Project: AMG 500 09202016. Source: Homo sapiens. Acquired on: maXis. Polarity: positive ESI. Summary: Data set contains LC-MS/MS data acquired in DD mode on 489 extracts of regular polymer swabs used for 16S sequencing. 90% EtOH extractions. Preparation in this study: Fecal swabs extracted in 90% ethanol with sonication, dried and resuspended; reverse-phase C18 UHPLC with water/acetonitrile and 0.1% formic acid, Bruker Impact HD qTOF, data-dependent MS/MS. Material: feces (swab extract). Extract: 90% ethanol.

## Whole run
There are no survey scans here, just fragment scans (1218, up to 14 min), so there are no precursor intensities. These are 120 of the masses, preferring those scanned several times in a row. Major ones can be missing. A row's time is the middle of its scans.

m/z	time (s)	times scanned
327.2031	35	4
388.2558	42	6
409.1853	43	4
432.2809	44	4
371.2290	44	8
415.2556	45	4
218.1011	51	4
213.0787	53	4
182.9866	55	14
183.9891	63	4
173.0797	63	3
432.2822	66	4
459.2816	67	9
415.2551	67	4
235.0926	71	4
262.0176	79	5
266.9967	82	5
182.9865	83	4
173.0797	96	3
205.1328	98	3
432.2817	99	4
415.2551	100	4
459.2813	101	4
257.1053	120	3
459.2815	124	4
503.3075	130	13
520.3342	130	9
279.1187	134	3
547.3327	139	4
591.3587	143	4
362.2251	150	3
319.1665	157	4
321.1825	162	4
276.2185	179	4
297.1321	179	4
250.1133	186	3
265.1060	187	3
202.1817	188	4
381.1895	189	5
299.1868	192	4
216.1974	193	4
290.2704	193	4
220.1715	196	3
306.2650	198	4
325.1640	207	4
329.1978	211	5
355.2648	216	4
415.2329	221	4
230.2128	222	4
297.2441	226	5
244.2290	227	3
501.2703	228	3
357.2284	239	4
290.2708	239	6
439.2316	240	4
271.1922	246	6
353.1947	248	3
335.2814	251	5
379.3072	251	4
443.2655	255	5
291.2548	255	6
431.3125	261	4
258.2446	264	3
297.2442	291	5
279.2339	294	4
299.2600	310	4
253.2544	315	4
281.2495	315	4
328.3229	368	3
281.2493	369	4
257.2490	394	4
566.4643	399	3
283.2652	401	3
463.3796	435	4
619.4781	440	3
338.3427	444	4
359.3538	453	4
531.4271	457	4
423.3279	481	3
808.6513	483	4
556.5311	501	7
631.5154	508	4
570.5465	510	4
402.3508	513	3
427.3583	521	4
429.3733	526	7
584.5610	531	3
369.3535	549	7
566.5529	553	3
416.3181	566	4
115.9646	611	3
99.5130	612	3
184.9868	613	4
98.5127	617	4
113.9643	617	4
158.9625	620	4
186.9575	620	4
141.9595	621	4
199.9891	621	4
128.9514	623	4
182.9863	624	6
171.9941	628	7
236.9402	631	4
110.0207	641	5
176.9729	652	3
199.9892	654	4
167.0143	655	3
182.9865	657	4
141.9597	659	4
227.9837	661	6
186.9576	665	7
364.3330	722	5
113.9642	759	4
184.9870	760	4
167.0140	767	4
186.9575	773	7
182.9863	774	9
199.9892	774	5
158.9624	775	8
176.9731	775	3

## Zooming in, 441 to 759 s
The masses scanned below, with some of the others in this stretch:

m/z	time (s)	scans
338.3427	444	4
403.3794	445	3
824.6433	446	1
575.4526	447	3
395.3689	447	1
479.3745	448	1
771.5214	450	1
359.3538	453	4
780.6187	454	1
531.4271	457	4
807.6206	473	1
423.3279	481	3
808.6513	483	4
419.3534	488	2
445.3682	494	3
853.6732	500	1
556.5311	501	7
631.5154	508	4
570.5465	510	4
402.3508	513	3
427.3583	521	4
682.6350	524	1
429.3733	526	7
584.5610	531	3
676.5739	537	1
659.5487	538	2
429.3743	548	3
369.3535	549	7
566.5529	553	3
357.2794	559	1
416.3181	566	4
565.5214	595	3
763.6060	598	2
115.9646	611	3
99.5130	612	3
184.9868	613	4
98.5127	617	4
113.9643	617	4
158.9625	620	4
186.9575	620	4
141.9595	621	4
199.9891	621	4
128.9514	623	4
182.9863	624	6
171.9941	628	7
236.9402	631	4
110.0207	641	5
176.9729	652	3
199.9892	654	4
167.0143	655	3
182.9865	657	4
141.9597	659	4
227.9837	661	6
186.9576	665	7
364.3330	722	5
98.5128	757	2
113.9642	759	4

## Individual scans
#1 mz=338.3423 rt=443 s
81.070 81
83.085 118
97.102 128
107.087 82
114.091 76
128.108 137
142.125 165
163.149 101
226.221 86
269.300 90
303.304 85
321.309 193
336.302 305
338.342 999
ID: Composition C22H44NO+; not identified further. This scan alone may not settle the call. Estimated probability 0.97.
Fragment ions:
- 81.070 C6H9+
- 83.085 C6H11+
- 97.102 C7H13+
- 107.087 C8H11+
- 114.091 C6H12NO+
- 128.108 C7H14NO+
- 142.125 C8H16NO+
- 163.149 C12H19+
- 303.304 C22H39+ loss of H2O + NH3
- 338.342 C22H44NO+ (precursor)

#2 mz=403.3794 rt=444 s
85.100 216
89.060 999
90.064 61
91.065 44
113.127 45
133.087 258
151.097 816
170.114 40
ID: Tentatively 2-[2-(2-octadecoxyethoxy)ethoxy]ethanol, CCCCCCCCCCCCCCCCCCOCCOCCOCCO or a related isomer (C24H50O4, [M+H]+). Estimated probability 0.56. Likely class: Organooxygen compounds.
Fragment ions:
- 85.100 C6H13+
- 151.097 C6H15O4+

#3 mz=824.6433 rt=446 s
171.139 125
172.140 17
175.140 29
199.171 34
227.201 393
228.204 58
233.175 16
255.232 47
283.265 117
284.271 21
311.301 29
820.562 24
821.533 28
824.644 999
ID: C44H90NO12+; most likely C44H86O12 as [M+NH4]+. No structure assigned. Estimated probability 0.75.
Fragment ions:
- 171.139 C10H19O2+
- 199.171 C12H23O2+
- 227.201 C14H27O2+
- 233.175 C12H25O4+
- 255.232 C16H31O2+
- 283.265 C18H35O2+
- 824.644 C44H90NO12+ (precursor)
Candidates for C44H86O12 [M+NH4]+, with the chance of each:
- CCCCCCCCCCCCCC(=O)OCCOCCOCCOCCOCCOCCOCCOCCOCCOC(=O)CCCCCCCCCCC (in silico) 0.19
- none of these 0.81

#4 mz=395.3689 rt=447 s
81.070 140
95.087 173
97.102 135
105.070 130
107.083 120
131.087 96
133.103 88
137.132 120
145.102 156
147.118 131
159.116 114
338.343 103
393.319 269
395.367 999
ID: Tentative composition C29H47+. Estimated probability 0.55.
Fragment ions:
- 81.070 C6H9+
- 95.087 C7H11+
- 97.102 C7H13+
- 105.070 C8H9+
- 131.087 C10H11+
- 133.103 C10H13+
- 137.132 C10H17+
- 145.102 C11H13+
- 147.118 C11H15+
- 159.116 C12H15+
- 395.367 C29H47+ (precursor)
Candidates, with the chance of each:
- Ikshusterol, CCC(CCC(C)C1CCC2C3C(O)C=C4CC(O)CCC4(C)C3CCC12C)C(C)C as [M+H-2H2O]+ 0.19
- CC=C(CCC(C)C1CCC2C3CC=C4C=CCCC4(C)C3CCC12C)C(C)C as [M+H]+ 0.10
- CCC(C=CC(C)C1CCC2C3C=CC45CC4CCC5(C)C3CCC12C)C(C)C as [M+H]+ 0.04
- CCC(C=CC(C)C1CCC2C3CC=C4C=CCCC4(C)C3CCC12C)C(C)C as [M+H]+ 0.04
- none of these 0.63

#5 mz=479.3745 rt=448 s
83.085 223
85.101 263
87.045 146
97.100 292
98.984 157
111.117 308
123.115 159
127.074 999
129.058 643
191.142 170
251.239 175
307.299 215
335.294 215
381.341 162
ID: Low-mass fragments fit 111.117 C8H15+, 87.045 C4H7O2+, 85.101 C6H13+, 83.085 C6H11+.

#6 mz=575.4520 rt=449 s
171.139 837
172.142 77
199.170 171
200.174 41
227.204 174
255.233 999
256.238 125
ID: Tentative composition C32H63O8+. Estimated probability 0.64.
Fragment ions:
- 171.139 C10H19O2+
- 199.170 C12H23O2+
- 227.204 C14H27O2+
- 255.233 C16H31O2+
Candidates for C32H62O8 [M+H]+, with the chance of each:
- CCCCCCCCCCCCCC(=O)OCCOCCOCCOCCOCCOC(=O)CCCCCCC (in silico) 0.16
- none of these 0.84

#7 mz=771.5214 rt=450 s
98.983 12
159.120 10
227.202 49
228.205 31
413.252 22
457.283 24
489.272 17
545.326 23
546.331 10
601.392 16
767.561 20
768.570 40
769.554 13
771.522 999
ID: Unknown.

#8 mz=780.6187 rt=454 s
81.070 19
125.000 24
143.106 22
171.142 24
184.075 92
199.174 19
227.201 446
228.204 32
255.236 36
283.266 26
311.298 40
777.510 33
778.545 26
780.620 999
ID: Tentative composition C42H86NO11+. Estimated probability 0.57.
Fragment ions:
- 81.070 C6H9+
- 143.106 C8H15O2+
- 184.075 C12H10NO+
- 227.201 C14H27O2+
- 283.266 C18H35O2+
- 311.298 C20H39O2+
- 780.620 C42H86NO11+ (precursor)

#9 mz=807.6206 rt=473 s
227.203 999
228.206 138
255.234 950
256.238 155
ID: Tentative composition C44H87O12+. This ion alone may not settle the call. Estimated probability 0.54.
Fragment ions:
- 227.203 C14H27O2+
- 255.234 C16H31O2+

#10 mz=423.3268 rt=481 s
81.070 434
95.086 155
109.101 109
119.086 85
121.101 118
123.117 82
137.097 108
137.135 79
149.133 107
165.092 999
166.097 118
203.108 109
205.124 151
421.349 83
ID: Composition C29H43O2+; not identified further. Estimated probability 1.00. Likely class: Prenol lipids.
Fragment ions:
- 81.070 C6H9+
- 95.086 C7H11+
- 109.101 C8H13+
- 119.086 C9H11+
- 121.101 C9H13+
- 123.117 C9H15+
- 137.097 C9H13O+
- 149.133 C11H17+
- 165.092 C10H13O2+
- 203.108 C13H15O2+
- 205.124 C13H17O2+

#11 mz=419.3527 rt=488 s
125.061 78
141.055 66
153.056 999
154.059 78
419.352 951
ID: C27H47O3+; most likely C27H46O3 as [M+H]+. No structure assigned. Estimated probability 0.91.
Fragment ions:
- 125.061 C7H9O2+
- 141.055 C7H9O3+
- 153.056 C8H9O3+
- 419.352 C27H47O3+ (precursor)
Candidates for C27H46O3 [M+H]+, with the chance of each:
- CCCCCCCCCCCCCCCCCCCCC1=CC(=O)C=C(OC)C1=O (in silico) 0.08
- COc1c(O)cc(O)cc1CCC(C)CCCC(C)CCCC(C)CCC=C(C)C 0.04
- none of these 0.88

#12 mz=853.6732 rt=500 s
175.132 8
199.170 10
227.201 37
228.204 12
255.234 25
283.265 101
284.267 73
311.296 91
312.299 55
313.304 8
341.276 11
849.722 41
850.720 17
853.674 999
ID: Tentatively CCCCCCCCCCCCCCCCCC(=O)OCCOCCOCCOCCOCCOCCOCCOC(=O)CCCCCCCCCCCCCCC or a related isomer (C48H94O10, [M+Na]+). This ion alone may not settle the call. Estimated probability 0.66.
Fragment ions:
- 175.132 C9H19O3+
- 199.170 C12H23O2+
- 227.201 C14H27O2+
- 255.234 C16H31O2+
- 283.265 C18H35O2+
- 311.296 C20H39O2+
- 853.674 C48H94NaO10+ (precursor)

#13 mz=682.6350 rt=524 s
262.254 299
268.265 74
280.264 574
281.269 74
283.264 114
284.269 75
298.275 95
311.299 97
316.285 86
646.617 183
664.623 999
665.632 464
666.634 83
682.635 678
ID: C42H84NO5+; most likely C42H83NO5 as [M+H]+. No structure assigned. Estimated probability 0.95.
Fragment ions:
- 262.254 C18H32N+
- 268.265 C17H34NO+
- 280.264 C18H34NO+
- 283.264 C18H35O2+
- 298.275 C18H36NO2+
- 311.299 C20H39O2+
- 316.285 C18H38NO3+
- 646.617 C42H80NO3+ loss of 2 H2O
- 664.623 C42H82NO4+ loss of H2O
- 682.635 C42H84NO5+ (precursor)

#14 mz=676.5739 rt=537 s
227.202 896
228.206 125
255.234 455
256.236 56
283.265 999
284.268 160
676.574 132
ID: [M+NH4]+ of C38H74O8; probably CCCCCCCCCCCCCCCC(=O)OCCOCCOCCOCCOCCOC(=O)CCCCCCCCCCC or a near isomer. Estimated probability 0.72.
Fragment ions:
- 227.202 C14H27O2+
- 255.234 C16H31O2+
- 283.265 C18H35O2+
- 676.574 C38H78NO8+ (precursor)

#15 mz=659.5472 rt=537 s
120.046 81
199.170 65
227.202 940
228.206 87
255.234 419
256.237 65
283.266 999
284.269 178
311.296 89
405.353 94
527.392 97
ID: Elutes with scan 14, and together they fit one molecule, C38H74O8, as [M+NH4]+ there and [M+H]+ here. The ion is then C38H75O8+.
Fragment ions:
- 199.170 C12H23O2+
- 227.202 C14H27O2+
- 255.234 C16H31O2+
- 283.266 C18H35O2+
- 311.296 C20H39O2+

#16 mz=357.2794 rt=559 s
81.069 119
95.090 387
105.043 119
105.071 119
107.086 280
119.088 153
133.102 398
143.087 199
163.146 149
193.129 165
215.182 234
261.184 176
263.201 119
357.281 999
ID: Composition C24H37O2+; not identified further. Estimated probability 0.91.
Fragment ions:
- 105.071 C8H9+
- 107.086 C8H11+
- 119.088 C9H11+
- 133.102 C10H13+
- 143.087 C11H11+
- 215.182 C16H23+
- 261.184 C17H25O2+ loss of C7H12
- 263.201 C17H27O2+ loss of C7H10
- 357.281 C24H37O2+ (precursor)

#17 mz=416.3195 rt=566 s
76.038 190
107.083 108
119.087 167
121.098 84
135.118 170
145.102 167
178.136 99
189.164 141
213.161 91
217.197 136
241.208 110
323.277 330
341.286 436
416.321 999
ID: Tentative composition C26H42NO3+. Estimated probability 0.86.
Fragment ions:
- 119.087 C9H11+
- 135.118 C10H15+
- 145.102 C11H13+
- 189.164 C14H21+
- 217.197 C16H25+
- 323.277 C24H35+ loss of C2H7NO3
- 341.286 C24H37O+ loss of C2H5NO2
- 416.321 C26H42NO3+ (precursor)

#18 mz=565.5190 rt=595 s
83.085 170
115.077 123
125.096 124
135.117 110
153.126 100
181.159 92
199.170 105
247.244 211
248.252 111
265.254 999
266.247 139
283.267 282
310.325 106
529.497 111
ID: Tentative composition C36H69O4+. Estimated probability 0.65.
Fragment ions:
- 83.085 C6H11+
- 115.077 C6H11O2+
- 125.096 C8H13O+
- 135.117 C10H15+
- 181.159 C12H21O+
- 199.170 C12H23O2+
- 247.244 C18H31+
- 265.254 C18H33O+
- 283.267 C18H35O2+
- 529.497 C36H65O2+ loss of 2 H2O

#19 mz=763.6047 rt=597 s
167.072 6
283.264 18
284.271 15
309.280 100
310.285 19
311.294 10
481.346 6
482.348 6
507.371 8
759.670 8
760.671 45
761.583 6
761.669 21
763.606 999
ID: C44H84NaO8+; most likely C44H84O8 as [M+Na]+. No structure assigned. Estimated probability 0.78.
Fragment ions:
- 167.072 C9H11O3+
- 283.264 C18H35O2+
- 311.294 C20H39O2+
- 507.371 C28H52NaO6+
- 763.606 C44H84NaO8+ (precursor)
Candidates for C44H84O8 [M+Na]+, with the chance of each:
- CCCCCCCCC=CCCCCCCCC(=O)OCCOCCOCCOCCOCCOC(=O)CCCCCCCCCCCCCCC (in silico) 0.17
- none of these 0.83

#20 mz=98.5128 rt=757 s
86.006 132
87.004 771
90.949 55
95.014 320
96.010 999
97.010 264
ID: No confident match or formula.

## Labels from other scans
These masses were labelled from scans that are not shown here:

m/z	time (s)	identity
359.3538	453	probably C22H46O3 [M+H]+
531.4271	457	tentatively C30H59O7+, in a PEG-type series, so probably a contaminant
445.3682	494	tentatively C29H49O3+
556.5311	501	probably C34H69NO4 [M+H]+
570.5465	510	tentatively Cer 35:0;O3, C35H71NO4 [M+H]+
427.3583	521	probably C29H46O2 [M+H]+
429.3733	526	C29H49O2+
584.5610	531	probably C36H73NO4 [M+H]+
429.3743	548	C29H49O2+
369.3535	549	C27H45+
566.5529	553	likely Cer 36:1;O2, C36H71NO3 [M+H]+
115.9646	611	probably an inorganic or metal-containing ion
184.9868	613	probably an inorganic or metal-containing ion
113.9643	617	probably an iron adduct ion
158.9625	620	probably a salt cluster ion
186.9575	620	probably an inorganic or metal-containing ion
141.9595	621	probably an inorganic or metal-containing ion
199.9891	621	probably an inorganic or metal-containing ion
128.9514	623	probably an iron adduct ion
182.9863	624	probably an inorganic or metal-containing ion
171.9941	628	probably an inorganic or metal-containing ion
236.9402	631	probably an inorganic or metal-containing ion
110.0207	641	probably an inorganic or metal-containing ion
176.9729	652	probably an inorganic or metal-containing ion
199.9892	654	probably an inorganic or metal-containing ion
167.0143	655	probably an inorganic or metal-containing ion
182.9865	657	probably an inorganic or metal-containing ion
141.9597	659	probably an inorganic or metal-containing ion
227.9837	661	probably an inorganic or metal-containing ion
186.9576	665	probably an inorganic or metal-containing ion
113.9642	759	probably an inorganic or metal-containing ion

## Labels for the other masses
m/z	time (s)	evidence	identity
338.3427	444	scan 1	probably C22H44NO+
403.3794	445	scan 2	tentatively 2-[2-(2-octadecoxyethoxy)ethoxy]ethanol or an isomer, C24H50O4 [M+H]+, usually a lab contaminant
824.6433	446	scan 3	probably C44H86O12 [M+NH4]+
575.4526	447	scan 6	tentatively C32H63O8+, in a PEG-type series, so probably a contaminant
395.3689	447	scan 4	tentatively C29H47+
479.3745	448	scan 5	no label
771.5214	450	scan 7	no label
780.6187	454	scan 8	tentatively C42H86NO11+
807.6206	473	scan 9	tentatively C44H87O12+
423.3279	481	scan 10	C29H43O2+
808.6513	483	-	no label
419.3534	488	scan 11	probably C27H46O3 [M+H]+
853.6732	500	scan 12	tentatively CCCCCCCCCCCCCCCCCC(=O)OCCOCCOCCOCCOCCOCCOCCOC(=O)CCCCCCCCCCCCCCC or an isomer, C48H94O10 [M+Na]+, usually a lab contaminant
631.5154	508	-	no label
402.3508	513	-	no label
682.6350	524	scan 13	probably C42H83NO5 [M+H]+
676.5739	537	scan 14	likely CCCCCCCCCCCCCCCC(=O)OCCOCCOCCOCCOCCOC(=O)CCCCCCCCCCC or an isomer, C38H74O8 [M+NH4]+, usually a lab contaminant
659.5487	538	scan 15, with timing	probably [M+H]+ of the molecule that gives 676.5739 (C38H74O8), usually a lab contaminant
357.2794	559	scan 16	C24H37O2+
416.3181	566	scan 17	tentatively C26H42NO3+
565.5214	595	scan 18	tentatively C36H69O4+
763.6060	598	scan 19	probably C44H84O8 [M+Na]+
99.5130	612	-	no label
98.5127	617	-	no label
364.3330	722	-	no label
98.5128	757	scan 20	no label

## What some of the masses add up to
- At 537 s, 2 masses probably come from one molecule, likely CCCCCCCCCCCCCCCC(=O)OCCOCCOCCOCCOCCOC(=O)CCCCCCCCCCC or an isomer (C38H74O8), usually a lab contaminant: 676.5739 [M+NH4]+ and 659.5487 [M+H]+.